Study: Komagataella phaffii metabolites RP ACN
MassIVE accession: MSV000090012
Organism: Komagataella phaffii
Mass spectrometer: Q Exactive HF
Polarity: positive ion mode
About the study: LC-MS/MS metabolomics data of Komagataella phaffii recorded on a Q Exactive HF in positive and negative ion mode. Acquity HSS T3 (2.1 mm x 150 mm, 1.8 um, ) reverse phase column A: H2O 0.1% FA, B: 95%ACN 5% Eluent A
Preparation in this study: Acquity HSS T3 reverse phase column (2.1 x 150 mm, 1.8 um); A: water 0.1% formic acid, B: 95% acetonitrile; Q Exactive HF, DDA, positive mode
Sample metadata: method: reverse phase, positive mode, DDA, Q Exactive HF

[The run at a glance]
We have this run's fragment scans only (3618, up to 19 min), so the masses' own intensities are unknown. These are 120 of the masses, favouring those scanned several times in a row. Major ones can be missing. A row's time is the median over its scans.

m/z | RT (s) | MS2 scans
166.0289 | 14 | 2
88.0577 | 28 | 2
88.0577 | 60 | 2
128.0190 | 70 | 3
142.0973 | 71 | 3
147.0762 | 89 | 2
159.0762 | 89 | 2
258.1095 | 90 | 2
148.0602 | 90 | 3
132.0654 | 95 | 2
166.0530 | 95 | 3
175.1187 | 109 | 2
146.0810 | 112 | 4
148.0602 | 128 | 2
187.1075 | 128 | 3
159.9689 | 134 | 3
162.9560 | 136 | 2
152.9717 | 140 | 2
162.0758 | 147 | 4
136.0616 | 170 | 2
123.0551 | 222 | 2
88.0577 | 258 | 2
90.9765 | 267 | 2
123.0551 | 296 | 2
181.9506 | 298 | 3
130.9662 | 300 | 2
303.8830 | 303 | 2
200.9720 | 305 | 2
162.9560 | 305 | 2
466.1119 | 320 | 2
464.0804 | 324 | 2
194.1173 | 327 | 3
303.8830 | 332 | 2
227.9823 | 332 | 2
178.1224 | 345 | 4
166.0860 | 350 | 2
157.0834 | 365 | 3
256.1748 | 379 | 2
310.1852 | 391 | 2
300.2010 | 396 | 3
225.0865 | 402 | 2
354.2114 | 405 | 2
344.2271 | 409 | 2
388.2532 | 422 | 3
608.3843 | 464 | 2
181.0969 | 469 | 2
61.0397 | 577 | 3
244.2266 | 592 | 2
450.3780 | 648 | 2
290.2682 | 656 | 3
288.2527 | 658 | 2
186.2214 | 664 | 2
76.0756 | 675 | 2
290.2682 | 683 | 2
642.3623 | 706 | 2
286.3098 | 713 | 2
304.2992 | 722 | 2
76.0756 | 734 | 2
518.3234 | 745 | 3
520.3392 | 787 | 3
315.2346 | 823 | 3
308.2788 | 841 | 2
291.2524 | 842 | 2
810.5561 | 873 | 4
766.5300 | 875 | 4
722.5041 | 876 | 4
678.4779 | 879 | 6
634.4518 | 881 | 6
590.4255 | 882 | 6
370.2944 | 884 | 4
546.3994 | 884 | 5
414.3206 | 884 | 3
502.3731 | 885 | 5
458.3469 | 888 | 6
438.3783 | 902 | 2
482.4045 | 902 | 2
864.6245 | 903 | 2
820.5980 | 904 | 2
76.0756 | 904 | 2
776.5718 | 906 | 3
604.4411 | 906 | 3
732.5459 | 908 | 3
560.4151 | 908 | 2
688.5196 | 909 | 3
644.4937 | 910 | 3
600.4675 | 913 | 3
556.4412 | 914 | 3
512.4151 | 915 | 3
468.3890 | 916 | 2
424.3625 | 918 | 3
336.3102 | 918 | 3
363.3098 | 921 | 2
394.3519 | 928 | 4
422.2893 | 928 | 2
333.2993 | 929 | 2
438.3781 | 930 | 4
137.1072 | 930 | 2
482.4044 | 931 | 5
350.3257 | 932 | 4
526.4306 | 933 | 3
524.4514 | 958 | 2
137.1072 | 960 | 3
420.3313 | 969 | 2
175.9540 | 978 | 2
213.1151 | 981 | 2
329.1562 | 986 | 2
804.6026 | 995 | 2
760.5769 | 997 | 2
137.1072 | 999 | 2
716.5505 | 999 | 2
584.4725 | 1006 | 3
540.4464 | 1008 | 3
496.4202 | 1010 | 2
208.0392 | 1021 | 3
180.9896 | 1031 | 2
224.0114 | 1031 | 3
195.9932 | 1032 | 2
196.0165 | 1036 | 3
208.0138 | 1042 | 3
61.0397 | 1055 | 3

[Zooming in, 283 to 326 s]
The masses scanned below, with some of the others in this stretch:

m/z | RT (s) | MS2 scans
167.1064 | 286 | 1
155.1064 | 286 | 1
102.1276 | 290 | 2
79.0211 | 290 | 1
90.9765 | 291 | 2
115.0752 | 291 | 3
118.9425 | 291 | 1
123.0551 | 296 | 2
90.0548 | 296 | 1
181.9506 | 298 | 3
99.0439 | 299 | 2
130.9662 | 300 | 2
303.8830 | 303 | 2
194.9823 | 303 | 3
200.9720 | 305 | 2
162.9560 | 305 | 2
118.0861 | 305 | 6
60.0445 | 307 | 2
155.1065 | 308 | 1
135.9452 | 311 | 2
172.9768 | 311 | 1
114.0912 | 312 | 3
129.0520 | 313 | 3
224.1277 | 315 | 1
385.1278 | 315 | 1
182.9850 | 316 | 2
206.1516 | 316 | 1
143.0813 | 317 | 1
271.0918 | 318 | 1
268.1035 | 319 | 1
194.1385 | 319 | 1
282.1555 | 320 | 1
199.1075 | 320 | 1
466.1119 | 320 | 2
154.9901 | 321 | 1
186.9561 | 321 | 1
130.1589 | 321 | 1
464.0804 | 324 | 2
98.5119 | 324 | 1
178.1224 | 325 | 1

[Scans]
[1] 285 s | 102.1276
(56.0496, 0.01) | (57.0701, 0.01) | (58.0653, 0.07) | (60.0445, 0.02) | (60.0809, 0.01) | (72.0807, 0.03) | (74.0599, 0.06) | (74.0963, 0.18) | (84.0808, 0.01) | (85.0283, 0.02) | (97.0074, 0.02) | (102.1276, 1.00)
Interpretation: C6H16N+; most likely C6H15N as [M+H]+. No structure assigned. Estimated probability 0.88. Likely class: Organonitrogen compounds.
Peak assignments: 57.0701 = C4H9+; 58.0653 = C3H8N+; 60.0809 = C3H10N+; 72.0807 = C4H10N+; 74.0963 = C4H12N+; 102.1276 = C6H16N+ (precursor)
Chance of each structure for C6H15N [M+H]+: Triethylamine, CCN(CC)CC (0.49); something else (0.51)

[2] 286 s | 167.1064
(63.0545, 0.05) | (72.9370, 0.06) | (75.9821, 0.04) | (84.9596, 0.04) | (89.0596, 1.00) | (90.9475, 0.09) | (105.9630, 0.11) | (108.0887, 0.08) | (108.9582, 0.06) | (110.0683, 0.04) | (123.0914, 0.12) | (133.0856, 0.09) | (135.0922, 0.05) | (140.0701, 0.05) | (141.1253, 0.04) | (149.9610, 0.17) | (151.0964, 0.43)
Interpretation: C10H15O2+; most likely C10H14O2 as [M+H]+. No structure assigned. Estimated probability 0.79.
Chance of each structure for C10H14O2 [M+H]+: 2-phenylmethoxypropan-1-ol, CC(CO)OCc1ccccc1 (0.13); 1-phenylmethoxypropan-2-ol, CC(O)COCc1ccccc1 (0.04); something else (0.83)

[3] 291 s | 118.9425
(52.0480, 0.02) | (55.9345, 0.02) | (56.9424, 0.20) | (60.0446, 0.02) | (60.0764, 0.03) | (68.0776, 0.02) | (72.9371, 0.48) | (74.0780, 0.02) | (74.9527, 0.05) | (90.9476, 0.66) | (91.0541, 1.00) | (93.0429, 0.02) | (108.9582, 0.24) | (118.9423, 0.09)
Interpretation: Reads as iron adduct ion (FeCH3O3+). Estimated probability 0.97.

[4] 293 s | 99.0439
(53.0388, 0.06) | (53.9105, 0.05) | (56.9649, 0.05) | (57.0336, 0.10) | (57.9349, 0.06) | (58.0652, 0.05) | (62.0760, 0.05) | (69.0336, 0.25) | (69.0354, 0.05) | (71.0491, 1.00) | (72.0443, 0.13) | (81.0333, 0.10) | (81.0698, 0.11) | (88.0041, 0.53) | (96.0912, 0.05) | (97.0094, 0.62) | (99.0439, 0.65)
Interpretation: C5H7O2+; most likely C5H6O2 as [M+H]+. No structure assigned.

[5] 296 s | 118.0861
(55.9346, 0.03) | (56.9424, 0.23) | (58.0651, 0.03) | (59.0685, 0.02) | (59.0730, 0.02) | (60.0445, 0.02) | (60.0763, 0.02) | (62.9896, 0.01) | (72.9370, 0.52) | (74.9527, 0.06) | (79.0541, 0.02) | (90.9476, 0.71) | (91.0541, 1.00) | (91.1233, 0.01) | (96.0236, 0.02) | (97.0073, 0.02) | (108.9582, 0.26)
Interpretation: Tentative composition C5H12NO2+. Some main peaks are unassigned, so the spectrum may be mixed.

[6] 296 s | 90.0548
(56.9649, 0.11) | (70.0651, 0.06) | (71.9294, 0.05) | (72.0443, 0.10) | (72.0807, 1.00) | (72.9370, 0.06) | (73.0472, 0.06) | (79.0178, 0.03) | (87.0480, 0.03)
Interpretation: Composition C3H8NO2+; not identified further.

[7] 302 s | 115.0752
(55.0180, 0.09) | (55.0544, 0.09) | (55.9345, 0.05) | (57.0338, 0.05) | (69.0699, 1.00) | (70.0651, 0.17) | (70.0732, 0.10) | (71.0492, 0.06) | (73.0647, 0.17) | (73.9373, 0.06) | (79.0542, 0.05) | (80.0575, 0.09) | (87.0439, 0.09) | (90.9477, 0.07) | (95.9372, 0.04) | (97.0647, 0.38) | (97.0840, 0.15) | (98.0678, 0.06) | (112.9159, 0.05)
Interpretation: Losses from the precursor: H2O to 97.0647, C2H2O to 73.0647, CH2O2 to 69.0699. Small ions: 97.0647 C6H9O+, 87.0439 C4H7O2+, 73.0647 C4H9O+, 71.0492 C4H7O+, 70.0651 C4H8N+, 69.0699 C5H9+, 57.0338 C3H5O+, 55.0544 C4H7+, 55.0180 C3H3O+. Possible markers: 70.0651 (proline immonium). Formula: undetermined. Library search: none.

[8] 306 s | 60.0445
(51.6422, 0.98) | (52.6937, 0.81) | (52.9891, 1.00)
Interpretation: Composition C2H6NO+; not identified further. May be an in-source fragment. Some main peaks are unassigned, so the spectrum may be mixed.

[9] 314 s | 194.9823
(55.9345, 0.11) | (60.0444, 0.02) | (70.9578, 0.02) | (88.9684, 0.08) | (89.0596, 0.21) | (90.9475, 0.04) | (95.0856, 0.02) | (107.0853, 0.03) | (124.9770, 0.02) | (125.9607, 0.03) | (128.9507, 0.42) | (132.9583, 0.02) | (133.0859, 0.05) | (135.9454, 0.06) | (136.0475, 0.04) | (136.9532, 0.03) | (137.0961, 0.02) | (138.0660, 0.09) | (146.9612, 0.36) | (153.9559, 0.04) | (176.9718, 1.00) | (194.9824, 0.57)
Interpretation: Reads as inorganic or metal-containing ion. Estimated probability 0.80.

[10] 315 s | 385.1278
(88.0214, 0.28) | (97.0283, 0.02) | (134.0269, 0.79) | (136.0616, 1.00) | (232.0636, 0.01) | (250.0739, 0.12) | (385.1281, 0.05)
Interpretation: S-adenosylhomocysteine, C14H20N6O5S, [M+H]+, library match (level 2). SMILES Nc1ncnc2c1ncn2C1OC(CSCCC(N)C(=O)O)C(O)C1O. Belongs to Nucleosides, nucleotides, and analogues > 5-deoxyribonucleosides.
Peak assignments: 88.0214 = C3H6NS+; 97.0283 = C5H5O2+; 134.0269 = C4H8NO2S+ (piece *SCCC(N)C(=O)O); 136.0616 = C5H6N5+ protonated adenine; 232.0636 = C9H14NO4S+; 250.0739 = C9H16NO5S+ (piece *C1OC(CSCCC(N)C(=O)O)C(O)C1O); 385.1281 = C14H21N6O5S+ (precursor)

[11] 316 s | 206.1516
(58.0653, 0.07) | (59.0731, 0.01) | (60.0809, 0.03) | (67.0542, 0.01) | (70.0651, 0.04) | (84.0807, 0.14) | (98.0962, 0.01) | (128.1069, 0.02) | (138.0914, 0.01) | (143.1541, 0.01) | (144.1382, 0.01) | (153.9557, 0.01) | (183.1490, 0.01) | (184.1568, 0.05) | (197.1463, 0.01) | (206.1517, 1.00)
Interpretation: Small ions: 144.1382 C8H18NO+, 143.1541 C8H19N2+, 128.1069 C7H14NO+, 98.0962 C6H12N+, 84.0807 C5H10N+, 70.0651 C4H8N+, 60.0809 C3H10N+, 58.0653 C3H8N+. Possible markers: 84.0807 (lysine or pipecolate immonium), 70.0651 (proline immonium). Formula: undetermined. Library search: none.

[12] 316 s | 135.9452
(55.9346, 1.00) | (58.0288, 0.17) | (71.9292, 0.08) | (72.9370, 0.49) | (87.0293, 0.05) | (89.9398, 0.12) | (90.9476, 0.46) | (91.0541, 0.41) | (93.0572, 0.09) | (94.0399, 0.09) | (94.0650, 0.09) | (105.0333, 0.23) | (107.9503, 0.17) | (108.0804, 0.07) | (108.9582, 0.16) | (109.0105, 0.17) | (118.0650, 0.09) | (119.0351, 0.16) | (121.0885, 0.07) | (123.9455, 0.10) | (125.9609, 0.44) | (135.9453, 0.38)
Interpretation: Reads as inorganic or metal-containing ion. Estimated probability 0.80.

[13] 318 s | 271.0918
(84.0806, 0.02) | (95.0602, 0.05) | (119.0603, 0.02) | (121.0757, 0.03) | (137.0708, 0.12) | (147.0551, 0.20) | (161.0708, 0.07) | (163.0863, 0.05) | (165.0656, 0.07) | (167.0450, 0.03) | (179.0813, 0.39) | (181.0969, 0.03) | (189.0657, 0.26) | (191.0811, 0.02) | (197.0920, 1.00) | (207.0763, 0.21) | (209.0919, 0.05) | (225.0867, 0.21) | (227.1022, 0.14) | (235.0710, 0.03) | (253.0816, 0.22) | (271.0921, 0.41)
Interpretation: C11H15N2O6+; most likely C11H14N2O6 as [M+H]+. No structure assigned. Estimated probability 0.88.
Peak assignments: 95.0602 = C5H7N2+; 137.0708 = C7H9N2O+; 147.0551 = C8H7N2O+; 161.0708 = C9H9N2O+; 163.0863 = C9H11N2O+; 165.0656 = C8H9N2O2+; 179.0813 = C9H11N2O2+; 189.0657 = C10H9N2O2+; 197.0920 = C9H13N2O3+; 207.0763 = C10H11N2O3+; 209.0919 = C10H13N2O3+; 225.0867 = C10H13N2O4+; 227.1022 = C10H15N2O4+; 253.0816 = C11H13N2O5+; 271.0921 = C11H15N2O6+ (precursor)

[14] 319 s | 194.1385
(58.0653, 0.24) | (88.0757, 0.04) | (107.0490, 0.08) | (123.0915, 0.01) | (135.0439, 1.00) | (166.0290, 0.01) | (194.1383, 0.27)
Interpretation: Small ions: 58.0653 C3H8N+. Formula: undetermined. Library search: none.

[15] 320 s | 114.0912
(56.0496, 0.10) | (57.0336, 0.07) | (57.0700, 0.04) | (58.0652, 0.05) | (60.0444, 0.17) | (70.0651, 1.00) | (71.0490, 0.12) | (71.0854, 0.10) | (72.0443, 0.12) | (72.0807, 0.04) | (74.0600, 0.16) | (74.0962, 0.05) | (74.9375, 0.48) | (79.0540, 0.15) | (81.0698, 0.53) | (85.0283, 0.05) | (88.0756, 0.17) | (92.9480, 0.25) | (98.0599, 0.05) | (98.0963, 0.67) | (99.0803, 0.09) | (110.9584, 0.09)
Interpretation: Composition C6H12NO+; not identified further. Estimated probability 1.00.
Peak assignments: 56.0496 = C3H6N+; 57.0336 = C3H5O+; 57.0700 = C4H9+; 58.0652 = C3H8N+; 60.0444 = C2H6NO+; 70.0651 = C4H8N+; 71.0490 = C4H7O+; 71.0854 = C5H11+; 72.0443 = C3H6NO+; 72.0807 = C4H10N+; 74.0600 = C3H8NO+; 79.0540 = C6H7+; 88.0756 = C4H10NO+; 98.0599 = C5H8NO+

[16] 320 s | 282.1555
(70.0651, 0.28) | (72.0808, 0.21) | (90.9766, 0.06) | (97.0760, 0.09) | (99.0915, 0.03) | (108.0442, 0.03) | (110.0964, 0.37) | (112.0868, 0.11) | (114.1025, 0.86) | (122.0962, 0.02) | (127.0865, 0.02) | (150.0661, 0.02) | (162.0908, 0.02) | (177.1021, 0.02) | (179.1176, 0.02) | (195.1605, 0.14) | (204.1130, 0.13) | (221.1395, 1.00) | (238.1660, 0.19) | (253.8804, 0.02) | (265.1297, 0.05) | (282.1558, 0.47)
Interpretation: Composition C12H20N5O3+; not identified further. Estimated probability 0.99.
Peak assignments: 70.0651 = C4H8N+; 72.0808 = C4H10N+; 97.0760 = C5H9N2+; 110.0964 = C7H12N+; 112.0868 = C5H10N3+; 114.1025 = C5H12N3+; 195.1605 = C10H19N4+; 204.1130 = C11H14N3O+; 238.1660 = C11H20N5O+; 265.1297 = C12H17N4O3+; 282.1558 = C12H20N5O3+ (precursor)
Chance of each structure for C12H19N5O3 [M+H]+: N=C(N)NCCCCNC(=O)C1=NC(C(=O)O)CC=C1 (in silico) (0.13); something else (0.87)

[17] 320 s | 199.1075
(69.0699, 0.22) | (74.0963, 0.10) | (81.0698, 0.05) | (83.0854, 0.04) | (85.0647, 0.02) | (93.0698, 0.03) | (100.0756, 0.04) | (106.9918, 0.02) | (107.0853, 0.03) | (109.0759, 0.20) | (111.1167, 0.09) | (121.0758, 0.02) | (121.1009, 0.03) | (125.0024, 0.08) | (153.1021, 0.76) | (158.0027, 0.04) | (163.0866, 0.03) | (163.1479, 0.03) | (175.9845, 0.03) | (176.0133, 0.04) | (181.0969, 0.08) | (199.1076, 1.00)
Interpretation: C9H15N2O3+; most likely C9H14N2O3 as [M+H]+. No structure assigned. Estimated probability 0.92.
Peak assignments: 69.0699 = C5H9+; 74.0963 = C4H12N+; 81.0698 = C6H9+; 83.0854 = C6H11+; 100.0756 = C5H10NO+; 107.0853 = C8H11+; 109.0759 = C6H9N2+; 111.1167 = C8H15+; 153.1021 = C8H13N2O+; 163.0866 = C9H11N2O+; 181.0969 = C9H13N2O2+; 199.1076 = C9H15N2O3+ (precursor)

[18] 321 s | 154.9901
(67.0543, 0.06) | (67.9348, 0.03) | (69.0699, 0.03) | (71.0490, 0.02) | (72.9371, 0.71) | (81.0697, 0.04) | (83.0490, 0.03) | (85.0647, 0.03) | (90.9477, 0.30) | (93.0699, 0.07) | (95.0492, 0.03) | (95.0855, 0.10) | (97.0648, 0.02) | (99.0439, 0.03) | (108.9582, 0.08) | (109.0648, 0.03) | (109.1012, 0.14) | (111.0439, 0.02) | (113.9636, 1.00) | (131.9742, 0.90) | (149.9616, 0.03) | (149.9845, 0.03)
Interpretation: Reads as inorganic or metal-containing ion. Estimated probability 0.80.

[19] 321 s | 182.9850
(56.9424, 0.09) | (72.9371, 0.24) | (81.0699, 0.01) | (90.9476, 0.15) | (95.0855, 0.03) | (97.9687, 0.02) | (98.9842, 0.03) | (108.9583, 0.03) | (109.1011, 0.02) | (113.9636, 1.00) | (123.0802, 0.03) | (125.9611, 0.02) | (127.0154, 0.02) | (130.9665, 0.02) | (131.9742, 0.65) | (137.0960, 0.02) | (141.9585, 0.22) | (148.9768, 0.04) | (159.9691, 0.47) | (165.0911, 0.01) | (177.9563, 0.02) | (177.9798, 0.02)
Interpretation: Reads as inorganic or metal-containing ion. Estimated probability 0.80.

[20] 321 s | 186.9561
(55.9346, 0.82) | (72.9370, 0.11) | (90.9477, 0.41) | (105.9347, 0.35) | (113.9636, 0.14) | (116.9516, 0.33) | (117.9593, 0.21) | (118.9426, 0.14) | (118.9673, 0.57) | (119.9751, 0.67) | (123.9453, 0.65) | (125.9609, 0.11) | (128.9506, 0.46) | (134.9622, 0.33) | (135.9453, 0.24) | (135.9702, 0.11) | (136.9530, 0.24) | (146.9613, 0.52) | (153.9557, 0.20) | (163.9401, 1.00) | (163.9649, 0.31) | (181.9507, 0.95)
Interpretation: Reads as inorganic or metal-containing ion. Estimated probability 0.80.

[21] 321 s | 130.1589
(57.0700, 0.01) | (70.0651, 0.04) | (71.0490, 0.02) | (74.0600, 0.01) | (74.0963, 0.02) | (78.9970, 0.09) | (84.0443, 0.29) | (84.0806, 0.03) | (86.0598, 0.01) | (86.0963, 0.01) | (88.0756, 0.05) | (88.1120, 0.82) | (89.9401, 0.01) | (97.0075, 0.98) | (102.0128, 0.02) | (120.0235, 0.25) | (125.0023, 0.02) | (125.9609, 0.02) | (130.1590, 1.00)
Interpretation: Composition C8H20N+; not identified further.

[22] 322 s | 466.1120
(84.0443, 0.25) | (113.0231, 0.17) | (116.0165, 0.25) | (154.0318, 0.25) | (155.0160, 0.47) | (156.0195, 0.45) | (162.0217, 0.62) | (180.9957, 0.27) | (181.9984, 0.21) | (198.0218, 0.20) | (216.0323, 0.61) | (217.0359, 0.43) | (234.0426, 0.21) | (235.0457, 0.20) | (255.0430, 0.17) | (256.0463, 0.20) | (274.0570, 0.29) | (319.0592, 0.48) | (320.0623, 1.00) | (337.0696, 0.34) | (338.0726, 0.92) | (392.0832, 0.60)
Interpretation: C16H24N3O11S+; most likely C16H23N3O11S as [M+H]+. No structure assigned. Estimated probability 0.78. Likely class: Carboxylic acids and derivatives. This scan alone may not settle the call.
Peak assignments: 84.0443 = C4H6NO+; 113.0231 = C5H5O3+; 116.0165 = C4H6NOS+; 154.0318 = C7H8NOS+; 155.0160 = C7H7O2S+; 162.0217 = C5H8NO3S+; 180.9957 = C8H5O3S+; 198.0218 = C8H8NO3S+; 216.0323 = C8H10NO4S+; 234.0426 = C8H12NO5S+; 235.0457 = C15H9NS+•; 255.0430 = C10H11N2O4S+; 319.0592 = C11H15N2O7S+; 337.0696 = C11H17N2O8S+; 338.0726 = C11H16NO11+

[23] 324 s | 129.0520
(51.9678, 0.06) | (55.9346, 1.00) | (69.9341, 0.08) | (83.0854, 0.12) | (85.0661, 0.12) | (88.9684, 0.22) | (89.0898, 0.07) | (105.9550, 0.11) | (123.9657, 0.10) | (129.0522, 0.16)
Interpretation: Tentative composition C4H10NaO3+.

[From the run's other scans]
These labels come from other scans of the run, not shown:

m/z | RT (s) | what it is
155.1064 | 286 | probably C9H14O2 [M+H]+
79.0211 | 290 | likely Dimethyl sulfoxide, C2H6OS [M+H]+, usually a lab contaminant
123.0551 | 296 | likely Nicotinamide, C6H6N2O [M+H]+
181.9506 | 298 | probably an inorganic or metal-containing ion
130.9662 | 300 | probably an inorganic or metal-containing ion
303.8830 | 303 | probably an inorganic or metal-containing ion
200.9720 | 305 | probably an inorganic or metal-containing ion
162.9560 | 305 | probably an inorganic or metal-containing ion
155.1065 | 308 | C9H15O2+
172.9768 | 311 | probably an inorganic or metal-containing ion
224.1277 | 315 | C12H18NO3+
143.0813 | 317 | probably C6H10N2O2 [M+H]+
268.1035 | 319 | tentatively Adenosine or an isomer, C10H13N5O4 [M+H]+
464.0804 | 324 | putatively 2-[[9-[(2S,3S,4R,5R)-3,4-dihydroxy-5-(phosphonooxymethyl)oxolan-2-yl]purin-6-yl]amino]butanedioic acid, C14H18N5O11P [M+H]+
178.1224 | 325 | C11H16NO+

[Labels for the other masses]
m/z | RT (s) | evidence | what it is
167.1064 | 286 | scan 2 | probably C10H14O2 [M+H]+
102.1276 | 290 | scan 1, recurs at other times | probably C6H15N [M+H]+ (perhaps background, or a peak's tail)
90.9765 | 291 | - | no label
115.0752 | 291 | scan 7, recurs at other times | no label (perhaps background, or a peak's tail)
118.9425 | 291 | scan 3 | probably an iron adduct ion
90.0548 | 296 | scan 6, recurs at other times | probably C3H8NO2+ (perhaps background, or a peak's tail)
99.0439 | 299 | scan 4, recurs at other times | probably C5H6O2 [M+H]+ (perhaps background, or a peak's tail)
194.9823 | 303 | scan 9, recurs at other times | probably an inorganic or metal-containing ion (perhaps background, or a peak's tail)
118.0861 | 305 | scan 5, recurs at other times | tentatively C5H12NO2+ (the spectrum may be mixed) (perhaps background, or a peak's tail)
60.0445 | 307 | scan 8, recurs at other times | probably C2H6NO+ (the spectrum may be mixed) (perhaps background, or a peak's tail)
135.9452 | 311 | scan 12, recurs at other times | probably an inorganic or metal-containing ion (perhaps background, or a peak's tail)
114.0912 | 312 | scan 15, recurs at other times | C6H12NO+ (perhaps background, or a peak's tail)
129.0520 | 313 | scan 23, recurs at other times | tentatively C4H10NaO3+ (perhaps background, or a peak's tail)
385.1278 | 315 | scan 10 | putatively S-adenosylhomocysteine, C14H20N6O5S [M+H]+
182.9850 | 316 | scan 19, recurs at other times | probably an inorganic or metal-containing ion (perhaps background, or a peak's tail)
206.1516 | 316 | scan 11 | no label
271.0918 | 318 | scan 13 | probably C11H14N2O6 [M+H]+
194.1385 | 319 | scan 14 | no label
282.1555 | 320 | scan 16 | C12H20N5O3+
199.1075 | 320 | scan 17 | probably C9H14N2O3 [M+H]+
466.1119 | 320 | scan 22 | probably C16H23N3O11S [M+H]+
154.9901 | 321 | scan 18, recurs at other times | probably an inorganic or metal-containing ion (perhaps background, or a peak's tail)
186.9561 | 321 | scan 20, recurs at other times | probably an inorganic or metal-containing ion (perhaps background, or a peak's tail)
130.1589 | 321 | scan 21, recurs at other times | probably C8H20N+ (perhaps background, or a peak's tail)
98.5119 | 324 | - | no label